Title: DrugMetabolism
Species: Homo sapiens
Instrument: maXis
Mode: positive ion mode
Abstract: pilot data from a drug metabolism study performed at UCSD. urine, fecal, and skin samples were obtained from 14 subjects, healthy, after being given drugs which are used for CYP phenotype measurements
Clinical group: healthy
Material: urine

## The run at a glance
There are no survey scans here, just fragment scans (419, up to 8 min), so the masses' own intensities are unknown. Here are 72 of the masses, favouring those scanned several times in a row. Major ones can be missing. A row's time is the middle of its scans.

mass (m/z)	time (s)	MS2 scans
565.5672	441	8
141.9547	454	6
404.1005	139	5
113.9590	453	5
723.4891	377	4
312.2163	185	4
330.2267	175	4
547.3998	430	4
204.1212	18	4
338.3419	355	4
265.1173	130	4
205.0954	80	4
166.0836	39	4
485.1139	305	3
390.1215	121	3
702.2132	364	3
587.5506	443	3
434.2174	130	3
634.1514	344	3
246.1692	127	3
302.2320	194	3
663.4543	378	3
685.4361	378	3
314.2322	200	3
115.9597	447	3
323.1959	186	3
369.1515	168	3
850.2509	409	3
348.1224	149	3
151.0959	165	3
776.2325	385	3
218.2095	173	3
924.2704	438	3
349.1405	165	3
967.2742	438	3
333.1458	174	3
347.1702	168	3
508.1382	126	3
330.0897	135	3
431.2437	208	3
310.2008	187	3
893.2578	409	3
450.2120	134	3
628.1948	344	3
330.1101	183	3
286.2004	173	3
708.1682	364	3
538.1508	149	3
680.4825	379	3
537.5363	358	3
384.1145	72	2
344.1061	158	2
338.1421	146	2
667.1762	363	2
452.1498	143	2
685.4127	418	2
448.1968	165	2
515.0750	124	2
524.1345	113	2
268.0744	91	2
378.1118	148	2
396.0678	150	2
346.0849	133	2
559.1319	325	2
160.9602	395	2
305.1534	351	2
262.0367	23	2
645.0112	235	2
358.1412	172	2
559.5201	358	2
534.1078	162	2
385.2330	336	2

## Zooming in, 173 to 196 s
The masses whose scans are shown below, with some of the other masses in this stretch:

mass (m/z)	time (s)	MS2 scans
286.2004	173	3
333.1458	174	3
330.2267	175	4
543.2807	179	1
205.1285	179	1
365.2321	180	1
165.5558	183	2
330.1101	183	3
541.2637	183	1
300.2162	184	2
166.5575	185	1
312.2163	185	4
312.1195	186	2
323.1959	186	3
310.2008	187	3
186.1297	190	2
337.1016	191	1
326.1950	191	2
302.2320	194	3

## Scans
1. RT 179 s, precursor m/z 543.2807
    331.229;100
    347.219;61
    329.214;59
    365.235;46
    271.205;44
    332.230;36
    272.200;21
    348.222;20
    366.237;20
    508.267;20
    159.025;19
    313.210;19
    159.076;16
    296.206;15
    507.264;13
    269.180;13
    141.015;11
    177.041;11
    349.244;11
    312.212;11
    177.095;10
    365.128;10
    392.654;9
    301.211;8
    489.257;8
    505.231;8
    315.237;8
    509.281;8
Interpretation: Ion formula probably C27H43O11+. A better scan would help confirm this.

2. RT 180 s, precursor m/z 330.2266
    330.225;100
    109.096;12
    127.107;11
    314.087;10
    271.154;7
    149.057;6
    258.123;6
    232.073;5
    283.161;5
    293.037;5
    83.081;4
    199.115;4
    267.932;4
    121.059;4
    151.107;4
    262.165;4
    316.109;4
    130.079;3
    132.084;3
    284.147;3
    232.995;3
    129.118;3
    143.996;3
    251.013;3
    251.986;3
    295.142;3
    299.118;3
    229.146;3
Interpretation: Composition C17H32NO5+; not identified further. A better scan would help confirm this.

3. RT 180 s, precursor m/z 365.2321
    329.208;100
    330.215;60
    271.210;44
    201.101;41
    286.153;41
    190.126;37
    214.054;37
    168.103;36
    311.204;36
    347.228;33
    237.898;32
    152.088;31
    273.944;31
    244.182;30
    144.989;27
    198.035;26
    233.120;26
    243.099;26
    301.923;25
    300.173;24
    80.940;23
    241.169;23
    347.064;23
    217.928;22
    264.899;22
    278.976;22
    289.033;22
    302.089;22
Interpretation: Ion formula probably C21H33O5+.

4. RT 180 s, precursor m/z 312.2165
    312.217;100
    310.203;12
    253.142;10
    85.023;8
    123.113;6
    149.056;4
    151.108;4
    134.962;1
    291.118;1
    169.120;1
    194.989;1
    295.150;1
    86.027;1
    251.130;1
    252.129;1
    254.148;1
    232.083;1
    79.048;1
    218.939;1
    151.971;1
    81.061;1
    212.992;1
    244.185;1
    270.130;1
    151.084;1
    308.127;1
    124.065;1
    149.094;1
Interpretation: Ion formula probably C17H30NO4+.

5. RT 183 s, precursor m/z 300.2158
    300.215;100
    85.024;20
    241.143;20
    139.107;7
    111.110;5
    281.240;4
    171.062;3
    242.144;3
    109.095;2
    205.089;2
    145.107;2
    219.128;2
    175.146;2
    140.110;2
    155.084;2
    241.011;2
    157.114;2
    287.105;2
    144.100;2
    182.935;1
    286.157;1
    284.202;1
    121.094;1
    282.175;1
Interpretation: Composition C16H30NO4+; not identified further.

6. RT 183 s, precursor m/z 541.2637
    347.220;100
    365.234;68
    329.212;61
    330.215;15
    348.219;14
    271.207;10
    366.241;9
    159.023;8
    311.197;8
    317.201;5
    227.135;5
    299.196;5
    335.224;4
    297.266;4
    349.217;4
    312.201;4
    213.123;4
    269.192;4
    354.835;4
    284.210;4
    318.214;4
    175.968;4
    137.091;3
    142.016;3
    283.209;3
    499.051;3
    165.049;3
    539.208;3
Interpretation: Likely formula C27H40O11 ([M+H]+, ion C27H41O11+). A better scan would help confirm this.
Possible structures for C27H40O11 [M+H]+ (probability): 0.25 CC12CCC(OC3OC(C(=O)O)C(O)C(O)C3O)CC1CCC1C2C(=O)CC2(C)C1CCC2(O)C(=O)CO; 0.75 none of these
Peak formulas, by exact mass: 365.234 = C21H33O5+; 347.220 = C21H31O4+; 335.224 = C20H31O4+; 329.212 = C21H29O3+; 311.197 = C21H27O2+; 299.196 = C20H27O2+; 271.207 = C19H27O+

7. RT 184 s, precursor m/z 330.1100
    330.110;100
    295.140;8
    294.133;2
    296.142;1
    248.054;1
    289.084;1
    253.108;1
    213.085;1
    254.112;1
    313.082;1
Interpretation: Ion formula probably C16H17ClN5O+.
Peak formulas, by exact mass: 330.110 = C16H17ClN5O+ (precursor); 313.082 = C16H14ClN4O+ (loss of NH3); 294.133 = C16H16N5O+ (loss of HCl); 289.084 = C14H14ClN4O+ (loss of C2H3N); 253.108 = C14H13N4O+ (loss of C2H4ClN)

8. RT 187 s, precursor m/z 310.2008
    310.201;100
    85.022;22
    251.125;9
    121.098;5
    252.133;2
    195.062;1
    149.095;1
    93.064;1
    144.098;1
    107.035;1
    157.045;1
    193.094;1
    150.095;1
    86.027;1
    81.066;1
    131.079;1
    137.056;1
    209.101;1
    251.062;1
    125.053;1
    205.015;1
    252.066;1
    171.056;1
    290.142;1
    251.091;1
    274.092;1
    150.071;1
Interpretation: Composition C17H28NO4+; not identified further.

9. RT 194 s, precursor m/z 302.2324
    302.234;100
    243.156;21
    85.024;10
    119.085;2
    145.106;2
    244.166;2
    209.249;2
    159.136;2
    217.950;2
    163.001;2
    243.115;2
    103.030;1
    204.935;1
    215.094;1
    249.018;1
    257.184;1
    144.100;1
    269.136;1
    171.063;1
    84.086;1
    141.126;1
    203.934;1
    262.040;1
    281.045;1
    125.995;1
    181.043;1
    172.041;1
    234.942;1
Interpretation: Composition C16H32NO4+; not identified further. Likely class: Fatty Acyls.
Peak formulas, by exact mass: 302.234 = C16H32NO4+ (precursor); 243.156 = C13H23O4+ (loss of C3H9N); 159.136 = C9H19O2+; 144.100 = C7H14NO2+; 141.126 = C9H17O+; 119.085 = C9H11+

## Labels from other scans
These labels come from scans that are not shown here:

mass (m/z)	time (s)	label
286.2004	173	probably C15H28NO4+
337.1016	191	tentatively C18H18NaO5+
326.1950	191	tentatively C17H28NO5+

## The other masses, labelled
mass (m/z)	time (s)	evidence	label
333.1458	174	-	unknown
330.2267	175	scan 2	probably C17H32NO5+
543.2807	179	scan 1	tentatively C27H43O11+
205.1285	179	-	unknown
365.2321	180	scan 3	tentatively C21H33O5+
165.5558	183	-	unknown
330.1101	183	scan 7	tentatively C16H17ClN5O+
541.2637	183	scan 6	probably C27H40O11 [M+H]+
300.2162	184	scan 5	probably C16H30NO4+
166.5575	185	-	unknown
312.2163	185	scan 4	tentatively C17H30NO4+
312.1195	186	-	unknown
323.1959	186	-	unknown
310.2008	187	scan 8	probably C17H28NO4+
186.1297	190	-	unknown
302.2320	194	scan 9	C16H32NO4+